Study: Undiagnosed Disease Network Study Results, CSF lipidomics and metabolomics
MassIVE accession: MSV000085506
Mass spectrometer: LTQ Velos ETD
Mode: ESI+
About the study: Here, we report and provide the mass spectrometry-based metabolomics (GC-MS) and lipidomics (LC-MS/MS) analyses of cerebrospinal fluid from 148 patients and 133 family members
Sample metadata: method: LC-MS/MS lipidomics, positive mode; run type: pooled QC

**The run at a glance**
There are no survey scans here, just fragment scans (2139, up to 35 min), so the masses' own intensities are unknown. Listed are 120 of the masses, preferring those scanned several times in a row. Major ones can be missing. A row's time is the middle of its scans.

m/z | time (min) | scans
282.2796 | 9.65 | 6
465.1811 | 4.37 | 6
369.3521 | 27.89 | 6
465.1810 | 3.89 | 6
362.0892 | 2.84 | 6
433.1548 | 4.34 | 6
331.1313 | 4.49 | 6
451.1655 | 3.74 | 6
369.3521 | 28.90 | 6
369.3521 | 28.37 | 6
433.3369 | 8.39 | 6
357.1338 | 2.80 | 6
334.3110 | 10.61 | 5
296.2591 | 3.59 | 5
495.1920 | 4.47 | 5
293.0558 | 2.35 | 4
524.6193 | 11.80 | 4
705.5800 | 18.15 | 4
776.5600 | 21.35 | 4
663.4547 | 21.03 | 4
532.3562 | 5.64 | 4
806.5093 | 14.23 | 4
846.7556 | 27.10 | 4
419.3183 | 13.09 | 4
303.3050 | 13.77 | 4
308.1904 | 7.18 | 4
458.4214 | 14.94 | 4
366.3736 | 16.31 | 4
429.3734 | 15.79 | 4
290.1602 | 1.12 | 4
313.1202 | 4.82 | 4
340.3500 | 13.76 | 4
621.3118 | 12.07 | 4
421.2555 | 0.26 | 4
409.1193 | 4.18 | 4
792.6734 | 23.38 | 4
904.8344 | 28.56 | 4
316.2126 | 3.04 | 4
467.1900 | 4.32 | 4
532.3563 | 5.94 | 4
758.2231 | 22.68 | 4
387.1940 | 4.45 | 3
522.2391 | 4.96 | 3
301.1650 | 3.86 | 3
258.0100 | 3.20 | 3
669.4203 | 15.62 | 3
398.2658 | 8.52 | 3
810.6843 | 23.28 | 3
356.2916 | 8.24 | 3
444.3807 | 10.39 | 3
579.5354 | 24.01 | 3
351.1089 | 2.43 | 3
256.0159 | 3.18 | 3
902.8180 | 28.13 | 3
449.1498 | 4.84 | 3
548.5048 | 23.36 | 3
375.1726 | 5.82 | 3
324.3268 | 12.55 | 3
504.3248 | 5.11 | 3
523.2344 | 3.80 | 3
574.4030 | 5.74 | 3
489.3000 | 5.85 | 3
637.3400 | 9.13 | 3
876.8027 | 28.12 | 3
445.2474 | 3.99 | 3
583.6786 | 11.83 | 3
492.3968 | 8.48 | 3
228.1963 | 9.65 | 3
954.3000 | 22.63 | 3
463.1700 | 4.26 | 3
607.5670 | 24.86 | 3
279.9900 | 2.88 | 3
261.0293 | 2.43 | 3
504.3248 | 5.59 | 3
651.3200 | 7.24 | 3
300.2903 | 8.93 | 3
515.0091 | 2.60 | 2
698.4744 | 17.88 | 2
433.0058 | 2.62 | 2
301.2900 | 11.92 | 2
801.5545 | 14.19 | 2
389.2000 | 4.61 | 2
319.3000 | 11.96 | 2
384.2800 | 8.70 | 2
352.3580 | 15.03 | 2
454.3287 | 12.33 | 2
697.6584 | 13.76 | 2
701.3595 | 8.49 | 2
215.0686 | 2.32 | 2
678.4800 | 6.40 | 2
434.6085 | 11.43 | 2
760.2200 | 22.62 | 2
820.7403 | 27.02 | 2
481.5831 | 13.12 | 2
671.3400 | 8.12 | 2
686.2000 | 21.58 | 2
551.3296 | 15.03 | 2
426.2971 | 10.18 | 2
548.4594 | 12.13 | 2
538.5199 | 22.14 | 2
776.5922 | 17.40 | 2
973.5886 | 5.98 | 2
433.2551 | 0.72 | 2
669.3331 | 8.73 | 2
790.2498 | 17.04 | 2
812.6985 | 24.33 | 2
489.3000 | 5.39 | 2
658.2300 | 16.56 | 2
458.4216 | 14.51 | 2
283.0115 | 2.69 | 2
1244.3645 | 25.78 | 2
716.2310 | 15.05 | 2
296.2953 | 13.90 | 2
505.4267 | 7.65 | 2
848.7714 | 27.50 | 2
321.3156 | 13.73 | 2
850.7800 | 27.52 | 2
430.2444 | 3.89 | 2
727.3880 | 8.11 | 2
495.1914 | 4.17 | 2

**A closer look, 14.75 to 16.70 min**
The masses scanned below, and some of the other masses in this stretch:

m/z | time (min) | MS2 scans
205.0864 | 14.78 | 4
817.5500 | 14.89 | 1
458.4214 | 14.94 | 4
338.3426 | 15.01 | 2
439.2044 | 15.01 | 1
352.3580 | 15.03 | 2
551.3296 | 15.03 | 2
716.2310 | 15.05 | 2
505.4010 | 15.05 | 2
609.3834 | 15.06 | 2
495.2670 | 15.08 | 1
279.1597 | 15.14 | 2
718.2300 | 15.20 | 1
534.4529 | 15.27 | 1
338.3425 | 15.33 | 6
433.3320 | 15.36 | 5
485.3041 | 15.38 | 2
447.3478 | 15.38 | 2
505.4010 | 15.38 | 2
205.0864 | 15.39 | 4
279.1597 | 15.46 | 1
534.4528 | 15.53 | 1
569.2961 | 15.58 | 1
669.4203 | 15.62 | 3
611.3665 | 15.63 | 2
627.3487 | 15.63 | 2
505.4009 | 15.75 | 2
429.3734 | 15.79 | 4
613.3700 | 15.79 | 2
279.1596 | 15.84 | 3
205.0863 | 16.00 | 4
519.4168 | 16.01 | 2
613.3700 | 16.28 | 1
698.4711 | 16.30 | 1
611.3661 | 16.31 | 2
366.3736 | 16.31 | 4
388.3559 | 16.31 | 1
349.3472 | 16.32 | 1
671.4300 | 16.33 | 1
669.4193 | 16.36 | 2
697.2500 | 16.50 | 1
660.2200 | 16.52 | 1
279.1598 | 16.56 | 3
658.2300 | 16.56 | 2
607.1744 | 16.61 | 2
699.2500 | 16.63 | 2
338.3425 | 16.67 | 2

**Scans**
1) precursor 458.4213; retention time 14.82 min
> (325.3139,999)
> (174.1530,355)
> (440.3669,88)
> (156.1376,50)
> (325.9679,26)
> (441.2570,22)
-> The ion is C27H56NO4+. A better scan would help confirm this.

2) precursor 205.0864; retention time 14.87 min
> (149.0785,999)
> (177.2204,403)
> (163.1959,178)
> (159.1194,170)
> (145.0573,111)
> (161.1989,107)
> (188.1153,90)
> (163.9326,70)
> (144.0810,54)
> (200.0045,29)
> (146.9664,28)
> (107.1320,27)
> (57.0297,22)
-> Tentative composition C12H13O3+. A better scan would help confirm this. Some main peaks are unassigned, so the spectrum may be mixed.

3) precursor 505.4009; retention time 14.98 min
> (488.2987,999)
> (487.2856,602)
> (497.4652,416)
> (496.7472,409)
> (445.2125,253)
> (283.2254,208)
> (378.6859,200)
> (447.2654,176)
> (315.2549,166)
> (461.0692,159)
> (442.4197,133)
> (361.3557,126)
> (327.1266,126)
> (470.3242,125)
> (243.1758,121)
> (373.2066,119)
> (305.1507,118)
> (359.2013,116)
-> Tentative composition C30H53N2O4+. A better scan would help confirm this.

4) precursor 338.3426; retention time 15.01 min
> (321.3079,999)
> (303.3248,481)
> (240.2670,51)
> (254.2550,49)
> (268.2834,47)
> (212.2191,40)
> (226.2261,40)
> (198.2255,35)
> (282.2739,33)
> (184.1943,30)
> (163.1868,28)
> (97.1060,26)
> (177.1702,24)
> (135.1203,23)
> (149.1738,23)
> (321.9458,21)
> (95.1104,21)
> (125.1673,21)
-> Tentative composition C22H44NO+. A better scan would help confirm this. Some main peaks are unassigned, so the spectrum may be mixed.

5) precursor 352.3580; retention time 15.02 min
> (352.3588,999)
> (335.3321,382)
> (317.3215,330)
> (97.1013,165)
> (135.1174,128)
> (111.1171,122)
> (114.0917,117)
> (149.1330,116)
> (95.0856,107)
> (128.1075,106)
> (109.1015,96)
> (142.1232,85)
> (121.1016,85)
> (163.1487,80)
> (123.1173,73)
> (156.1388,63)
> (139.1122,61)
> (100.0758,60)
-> A weak lead: FA 23:1 amide, C23H45NO, [M+H]+.
Fragment ions:
  95.0856 C7H11+
  97.1013 C7H13+
  100.0758 C5H10NO+
  109.1015 C8H13+
  111.1171 C8H15+
  114.0917 C6H12NO+
  121.1016 C9H13+
  123.1173 C9H15+
  128.1075 C7H14NO+
  135.1174 C10H15+
  139.1122 C9H15O+
  142.1232 C8H16NO+
  149.1330 C11H17+
  156.1388 C9H18NO+
  163.1487 C12H19+
  317.3215 C23H41+ loss of H2O + NH3
  335.3321 C23H43O+ loss of NH3
  352.3588 C23H46NO+ (precursor)

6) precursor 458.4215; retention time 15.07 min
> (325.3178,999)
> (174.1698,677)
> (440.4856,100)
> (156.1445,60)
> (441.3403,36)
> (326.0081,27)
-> The ion is C27H56NO4+. A better scan would help confirm this.

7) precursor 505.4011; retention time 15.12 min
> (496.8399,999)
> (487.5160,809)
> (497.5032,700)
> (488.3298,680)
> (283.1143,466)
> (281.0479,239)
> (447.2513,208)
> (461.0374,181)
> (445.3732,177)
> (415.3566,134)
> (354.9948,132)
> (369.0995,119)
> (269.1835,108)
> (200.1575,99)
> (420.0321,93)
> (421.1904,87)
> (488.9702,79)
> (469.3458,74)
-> Tentative composition C30H53N2O4+. A better scan would help confirm this. Some main peaks are unassigned, so the spectrum may be mixed.

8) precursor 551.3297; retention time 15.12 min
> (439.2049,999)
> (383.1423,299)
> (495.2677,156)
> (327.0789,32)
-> Tentatively bis(2,4-ditert-butylphenyl) phenyl phosphate, CC(C)(C)c1ccc(OP(=O)(Oc2ccccc2)Oc2ccc(C(C)(C)C)cc2C(C)(C)C)c(C(C)(C)C)c1 (C34H47O4P, [M+H]+). Class: Organic phosphoric acids and derivatives.
Fragment ions:
  383.1423 C22H24O4P+
  439.2049 C26H32O4P+
  495.2677 C30H40O4P+ loss of C4H8
Candidates for C34H47O4P [M+H]+, with the chance of each:
  bis(2,4-ditert-butylphenyl) phenyl phosphate, CC(C)(C)c1ccc(OP(=O)(Oc2ccccc2)Oc2ccc(C(C)(C)C)cc2C(C)(C)C)c(C(C)(C)C)c1, p=0.55
  not listed, p=0.45

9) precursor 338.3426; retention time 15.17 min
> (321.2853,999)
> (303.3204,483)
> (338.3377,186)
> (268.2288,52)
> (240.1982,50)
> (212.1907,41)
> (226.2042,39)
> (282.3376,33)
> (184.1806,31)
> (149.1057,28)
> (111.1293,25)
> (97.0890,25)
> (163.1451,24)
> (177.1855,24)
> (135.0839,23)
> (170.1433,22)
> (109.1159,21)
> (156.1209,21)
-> The ion is C22H44NO+. A better scan would help confirm this. Some main peaks are unassigned, so the spectrum may be mixed.

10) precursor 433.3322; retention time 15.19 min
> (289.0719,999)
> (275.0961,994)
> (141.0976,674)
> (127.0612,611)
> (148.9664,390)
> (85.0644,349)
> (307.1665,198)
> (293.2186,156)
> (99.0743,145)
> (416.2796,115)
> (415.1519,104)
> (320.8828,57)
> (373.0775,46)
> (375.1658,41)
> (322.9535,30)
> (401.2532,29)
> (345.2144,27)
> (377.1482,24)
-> Tentative composition C27H45O4+. A better scan would help confirm this. Some main peaks are unassigned, so the spectrum may be mixed.

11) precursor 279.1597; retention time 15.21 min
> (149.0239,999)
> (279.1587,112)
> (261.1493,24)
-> C16H23O4+; most likely C16H22O4 as [M+H]+. No structure assigned. Class: Benzene and substituted derivatives.
Fragment ions:
  149.0239 C8H5O3+
  279.1587 C16H23O4+ (precursor)
Candidates for C16H22O4 [M+H]+, with the chance of each:
  Dibutyl phthalate, CCCCOC(=O)c1ccccc1C(=O)OCCCC, p=0.27
  Diisobutyl phthalate, CC(C)COC(=O)c1ccccc1C(=O)OCC(C)C, p=0.05
  Octyl hydrogen phthalate, CCCCCCCCOC(=O)c1ccccc1C(=O)O, p=0.05
  not listed, p=0.63

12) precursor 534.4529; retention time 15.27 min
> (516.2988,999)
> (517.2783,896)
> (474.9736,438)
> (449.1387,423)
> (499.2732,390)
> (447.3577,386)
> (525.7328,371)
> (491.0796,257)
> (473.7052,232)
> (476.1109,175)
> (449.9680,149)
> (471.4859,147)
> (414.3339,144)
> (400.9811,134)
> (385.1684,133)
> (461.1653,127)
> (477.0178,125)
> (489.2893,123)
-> Tentative composition C33H60NO4+. A better scan would help confirm this. Some main peaks are unassigned, so the spectrum may be mixed.

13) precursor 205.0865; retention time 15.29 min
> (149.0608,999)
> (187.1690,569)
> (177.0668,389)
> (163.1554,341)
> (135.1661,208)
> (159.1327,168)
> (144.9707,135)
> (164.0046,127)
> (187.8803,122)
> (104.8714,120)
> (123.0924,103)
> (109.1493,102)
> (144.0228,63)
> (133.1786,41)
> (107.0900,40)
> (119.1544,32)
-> Tentative composition C12H13O3+. A better scan would help confirm this. Some main peaks are unassigned, so the spectrum may be mixed.

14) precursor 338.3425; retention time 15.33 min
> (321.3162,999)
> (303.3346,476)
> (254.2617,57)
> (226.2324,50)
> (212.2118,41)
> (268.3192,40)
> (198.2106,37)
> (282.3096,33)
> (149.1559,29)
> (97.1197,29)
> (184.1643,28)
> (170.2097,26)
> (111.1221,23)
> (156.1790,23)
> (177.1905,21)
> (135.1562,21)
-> The ion is C22H44NO+. Class: Fatty Acyls. A better scan would help confirm this.
Fragment ions:
  321.3162 C22H41O+ loss of NH3

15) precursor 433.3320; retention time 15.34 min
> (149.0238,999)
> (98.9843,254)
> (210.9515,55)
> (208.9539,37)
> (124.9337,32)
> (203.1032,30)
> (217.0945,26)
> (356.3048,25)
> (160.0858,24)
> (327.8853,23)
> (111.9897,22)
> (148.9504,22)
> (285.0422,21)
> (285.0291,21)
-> Tentative composition C27H45O4+.
Fragment ions:
  149.0238 C8H5O3+
Candidates for C27H44O4 [M+H]+, with the chance of each:
  2-O-decyl 1-O-nonyl benzene-1,2-dicarboxylate, CCCCCCCCCCOC(=O)c1ccccc1C(=O)OCCCCCCCCC, p=0.16
  not listed, p=0.84

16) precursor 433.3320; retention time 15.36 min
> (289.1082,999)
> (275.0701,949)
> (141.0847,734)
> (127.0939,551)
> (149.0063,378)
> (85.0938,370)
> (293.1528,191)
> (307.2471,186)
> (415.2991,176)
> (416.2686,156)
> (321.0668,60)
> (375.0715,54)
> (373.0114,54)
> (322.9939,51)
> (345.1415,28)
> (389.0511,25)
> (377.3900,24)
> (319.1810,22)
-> Tentative composition C27H45O4+. A better scan would help confirm this. Some main peaks are unassigned, so the spectrum may be mixed.

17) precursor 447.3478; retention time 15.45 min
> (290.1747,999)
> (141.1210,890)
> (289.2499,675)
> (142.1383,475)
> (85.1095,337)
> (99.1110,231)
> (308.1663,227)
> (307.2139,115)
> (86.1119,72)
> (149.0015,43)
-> The ion is C28H47O4+. A better scan would help confirm this. Some main peaks are unassigned, so the spectrum may be mixed.

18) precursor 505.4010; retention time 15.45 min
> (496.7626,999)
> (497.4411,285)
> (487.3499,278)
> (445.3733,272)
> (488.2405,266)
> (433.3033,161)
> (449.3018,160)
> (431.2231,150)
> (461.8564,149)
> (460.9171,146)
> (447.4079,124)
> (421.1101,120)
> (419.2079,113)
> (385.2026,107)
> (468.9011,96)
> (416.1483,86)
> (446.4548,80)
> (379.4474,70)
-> Tentative composition C30H53N2O4+. A better scan would help confirm this. Some main peaks are unassigned, so the spectrum may be mixed.

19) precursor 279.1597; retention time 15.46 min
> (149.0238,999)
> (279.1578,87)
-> C16H23O4+; most likely C16H22O4 as [M+H]+. No structure assigned. Class: Benzene and substituted derivatives.
Fragment ions:
  149.0238 C8H5O3+
  279.1578 C16H23O4+ (precursor)
Candidates for C16H22O4 [M+H]+, with the chance of each:
  Dibutyl phthalate, CCCCOC(=O)c1ccccc1C(=O)OCCCC, p=0.27
  Diisobutyl phthalate, CC(C)COC(=O)c1ccccc1C(=O)OCC(C)C, p=0.06
  Octyl hydrogen phthalate, CCCCCCCCOC(=O)c1ccccc1C(=O)O, p=0.05
  not listed, p=0.62

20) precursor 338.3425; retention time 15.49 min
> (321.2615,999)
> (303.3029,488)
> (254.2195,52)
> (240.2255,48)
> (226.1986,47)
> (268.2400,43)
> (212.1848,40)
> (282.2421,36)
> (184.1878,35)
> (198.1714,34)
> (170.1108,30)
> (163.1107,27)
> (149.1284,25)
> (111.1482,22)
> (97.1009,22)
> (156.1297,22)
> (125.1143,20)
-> The ion is C22H44NO+. A better scan would help confirm this. Some main peaks are unassigned, so the spectrum may be mixed.

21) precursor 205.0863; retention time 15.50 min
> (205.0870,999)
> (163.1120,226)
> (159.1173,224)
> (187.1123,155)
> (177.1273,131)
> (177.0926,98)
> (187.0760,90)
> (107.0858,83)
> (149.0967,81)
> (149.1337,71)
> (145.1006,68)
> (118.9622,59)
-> Tentative composition C12H13O3+. A better scan would help confirm this.

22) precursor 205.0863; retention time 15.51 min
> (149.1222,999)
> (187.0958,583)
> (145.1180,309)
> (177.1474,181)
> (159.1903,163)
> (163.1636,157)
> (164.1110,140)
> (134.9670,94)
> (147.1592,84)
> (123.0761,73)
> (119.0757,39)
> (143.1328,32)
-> The ion is C12H13O3+. A better scan would help confirm this. Some main peaks are unassigned, so the spectrum may be mixed.

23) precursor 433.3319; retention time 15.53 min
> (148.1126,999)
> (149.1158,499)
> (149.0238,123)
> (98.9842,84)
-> Tentative composition C27H45O4+. A better scan would help confirm this. Some main peaks are unassigned, so the spectrum may be mixed.

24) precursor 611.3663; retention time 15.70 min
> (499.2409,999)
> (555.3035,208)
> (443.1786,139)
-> Tentative composition C40H52O3P+.
Fragment ions:
  443.1786 C28H28O3P+
  499.2409 C32H36O3P+
  555.3035 C36H44O3P+ loss of C4H8
Candidates for C40H51O3P [M+H]+, with the chance of each:
  CC(C)(C)c1ccc(OP(Oc2ccc(-c3ccccc3)cc2)Oc2ccc(C(C)(C)C)cc2C(C)(C)C)c(C(C)(C)C)c1 (in silico), p=0.10
  not listed, p=0.90

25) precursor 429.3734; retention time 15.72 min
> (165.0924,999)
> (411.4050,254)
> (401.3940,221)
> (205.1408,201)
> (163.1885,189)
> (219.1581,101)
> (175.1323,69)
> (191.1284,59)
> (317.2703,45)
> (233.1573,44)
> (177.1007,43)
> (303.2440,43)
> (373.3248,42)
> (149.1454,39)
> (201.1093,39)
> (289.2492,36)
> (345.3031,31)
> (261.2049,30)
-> Tentative composition C29H49O2+. A better scan would help confirm this.
Fragment ions:
  165.0924 C10H13O2+

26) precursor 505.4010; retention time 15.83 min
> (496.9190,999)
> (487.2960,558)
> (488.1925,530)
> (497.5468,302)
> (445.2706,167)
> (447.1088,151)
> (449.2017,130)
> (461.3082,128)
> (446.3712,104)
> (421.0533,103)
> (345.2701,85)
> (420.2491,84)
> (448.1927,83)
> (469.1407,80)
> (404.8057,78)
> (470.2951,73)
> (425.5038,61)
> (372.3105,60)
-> Tentative composition C30H53N2O4+. A better scan would help confirm this. Some main peaks are unassigned, so the spectrum may be mixed.

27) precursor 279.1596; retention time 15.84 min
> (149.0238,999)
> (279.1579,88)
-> C16H23O4+; most likely C16H22O4 as [M+H]+. No structure assigned.
Fragment ions:
  149.0238 C8H5O3+
  279.1579 C16H23O4+ (precursor)
Candidates for C16H22O4 [M+H]+, with the chance of each:
  Dibutyl phthalate, CCCCOC(=O)c1ccccc1C(=O)OCCCC, p=0.30
  Diisobutyl phthalate, CC(C)COC(=O)c1ccccc1C(=O)OCC(C)C, p=0.09
  Octyl hydrogen phthalate, CCCCCCCCOC(=O)c1ccccc1C(=O)O, p=0.07
  not listed, p=0.54

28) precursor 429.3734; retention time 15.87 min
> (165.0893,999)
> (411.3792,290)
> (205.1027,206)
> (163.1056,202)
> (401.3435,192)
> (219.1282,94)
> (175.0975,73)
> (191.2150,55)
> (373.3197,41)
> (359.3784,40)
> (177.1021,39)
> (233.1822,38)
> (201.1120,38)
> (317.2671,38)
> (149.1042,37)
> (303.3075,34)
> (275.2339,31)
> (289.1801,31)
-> Tentative composition C29H49O2+. A better scan would help confirm this. Some main peaks are unassigned, so the spectrum may be mixed.

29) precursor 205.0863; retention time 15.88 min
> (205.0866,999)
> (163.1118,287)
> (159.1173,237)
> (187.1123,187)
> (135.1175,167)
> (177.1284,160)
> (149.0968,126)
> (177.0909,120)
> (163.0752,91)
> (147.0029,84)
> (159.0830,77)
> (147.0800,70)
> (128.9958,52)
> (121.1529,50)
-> Tentative composition C12H13O3+. A better scan would help confirm this.

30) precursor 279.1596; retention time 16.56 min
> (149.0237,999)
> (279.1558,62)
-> C16H23O4+; most likely C16H22O4 as [M+H]+. No structure assigned. Class: Benzene and substituted derivatives.
Fragment ions:
  149.0237 C8H5O3+
Candidates for C16H22O4 [M+H]+, with the chance of each:
  Dibutyl phthalate, CCCCOC(=O)c1ccccc1C(=O)OCCCC, p=0.47
  Diisobutyl phthalate, CC(C)COC(=O)c1ccccc1C(=O)OCC(C)C, p=0.08
  Octyl hydrogen phthalate, CCCCCCCCOC(=O)c1ccccc1C(=O)O, p=0.05
  not listed, p=0.40

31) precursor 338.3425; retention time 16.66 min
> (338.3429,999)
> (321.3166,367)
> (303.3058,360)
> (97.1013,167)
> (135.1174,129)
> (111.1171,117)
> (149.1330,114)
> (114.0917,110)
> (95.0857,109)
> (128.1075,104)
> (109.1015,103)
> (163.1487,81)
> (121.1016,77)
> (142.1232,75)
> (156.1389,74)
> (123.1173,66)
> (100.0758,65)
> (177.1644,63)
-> [M+H]+ of FA 22:1 amide, C22H43NO; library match, given at the level the spectrum supports. The chain is known only by its carbons and double bonds. Class: fatty acid amide.
Fragment ions:
  97.1013 C7H13+
  109.1015 C8H13+
  111.1171 C8H15+
  114.0917 C6H12NO+
  121.1016 C9H13+
  123.1173 C9H15+
  128.1075 C7H14NO+
  135.1174 C10H15+
  142.1232 C8H16NO+
  149.1330 C11H17+
  156.1389 C9H18NO+
  163.1487 C12H19+
  177.1644 C13H21+
  303.3058 C22H39+ loss of H2O + NH3
  321.3166 C22H41O+ loss of NH3
  338.3429 C22H44NO+ (precursor)

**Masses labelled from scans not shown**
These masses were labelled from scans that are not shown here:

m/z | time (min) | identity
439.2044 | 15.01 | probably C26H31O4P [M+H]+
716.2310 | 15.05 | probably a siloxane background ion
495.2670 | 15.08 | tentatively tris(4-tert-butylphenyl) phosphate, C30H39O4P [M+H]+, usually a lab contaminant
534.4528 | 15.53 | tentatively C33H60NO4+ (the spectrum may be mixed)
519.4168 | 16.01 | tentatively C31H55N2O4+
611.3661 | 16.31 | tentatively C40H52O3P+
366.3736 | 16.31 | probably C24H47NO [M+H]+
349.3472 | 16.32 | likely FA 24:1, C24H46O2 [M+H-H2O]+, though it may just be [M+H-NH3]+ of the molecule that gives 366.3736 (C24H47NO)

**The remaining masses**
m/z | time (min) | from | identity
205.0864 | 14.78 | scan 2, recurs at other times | tentatively C12H13O3+ (the spectrum may be mixed) (perhaps background, or a peak's tail)
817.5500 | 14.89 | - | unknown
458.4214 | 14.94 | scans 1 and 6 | probably C27H56NO4+
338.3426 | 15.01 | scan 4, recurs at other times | tentatively C22H44NO+ (the spectrum may be mixed) (perhaps background, or a peak's tail)
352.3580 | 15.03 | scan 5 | tentatively FA 23:1 amide, C23H45NO [M+H]+, usually a lab contaminant
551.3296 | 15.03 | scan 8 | tentatively bis(2,4-ditert-butylphenyl) phenyl phosphate, C34H47O4P [M+H]+, usually a lab contaminant
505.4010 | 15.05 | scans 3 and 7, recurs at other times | tentatively C30H53N2O4+ (perhaps background, or a peak's tail)
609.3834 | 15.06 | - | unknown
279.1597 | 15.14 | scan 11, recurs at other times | probably C16H22O4 [M+H]+ (perhaps background, or a peak's tail)
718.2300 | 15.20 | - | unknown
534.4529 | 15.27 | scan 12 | tentatively C33H60NO4+ (the spectrum may be mixed)
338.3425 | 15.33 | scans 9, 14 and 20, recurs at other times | probably C22H44NO+ (the spectrum may be mixed) (perhaps background, or a peak's tail)
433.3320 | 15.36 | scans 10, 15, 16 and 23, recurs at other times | tentatively C27H45O4+ (the spectrum may be mixed) (perhaps background, or a peak's tail)
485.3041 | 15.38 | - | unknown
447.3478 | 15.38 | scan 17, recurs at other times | probably C28H47O4+ (the spectrum may be mixed) (perhaps background, or a peak's tail)
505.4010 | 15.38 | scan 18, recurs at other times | tentatively C30H53N2O4+ (the spectrum may be mixed) (perhaps background, or a peak's tail)
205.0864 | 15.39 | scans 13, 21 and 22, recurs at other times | tentatively C12H13O3+ (the spectrum may be mixed) (perhaps background, or a peak's tail)
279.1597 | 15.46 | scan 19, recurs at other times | probably C16H22O4 [M+H]+ (perhaps background, or a peak's tail)
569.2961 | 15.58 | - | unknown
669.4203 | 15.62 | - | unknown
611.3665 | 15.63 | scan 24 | tentatively C40H52O3P+
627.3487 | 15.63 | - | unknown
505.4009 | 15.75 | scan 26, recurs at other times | tentatively C30H53N2O4+ (the spectrum may be mixed) (perhaps background, or a peak's tail)
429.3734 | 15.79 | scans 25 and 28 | tentatively C29H49O2+
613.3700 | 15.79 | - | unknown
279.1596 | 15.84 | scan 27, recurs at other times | probably C16H22O4 [M+H]+ (perhaps background, or a peak's tail)
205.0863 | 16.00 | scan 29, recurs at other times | tentatively C12H13O3+ (perhaps background, or a peak's tail)
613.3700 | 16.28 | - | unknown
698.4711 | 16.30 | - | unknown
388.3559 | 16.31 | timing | probably [M+Na]+ of the molecule that gives 366.3736 (C24H47NO)
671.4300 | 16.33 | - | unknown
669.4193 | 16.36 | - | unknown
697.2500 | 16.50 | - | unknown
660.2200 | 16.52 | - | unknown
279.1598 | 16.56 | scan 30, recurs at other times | probably C16H22O4 [M+H]+ (perhaps background, or a peak's tail)
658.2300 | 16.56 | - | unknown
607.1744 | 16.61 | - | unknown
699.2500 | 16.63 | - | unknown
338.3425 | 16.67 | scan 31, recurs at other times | putatively FA 22:1 amide, C22H43NO [M+H]+, usually a lab contaminant (perhaps background, or a peak's tail)

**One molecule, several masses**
- At 16.31 min, 2 masses probably come from one molecule, C24H47NO: 366.3736 [M+H]+ and 388.3559 [M+Na]+.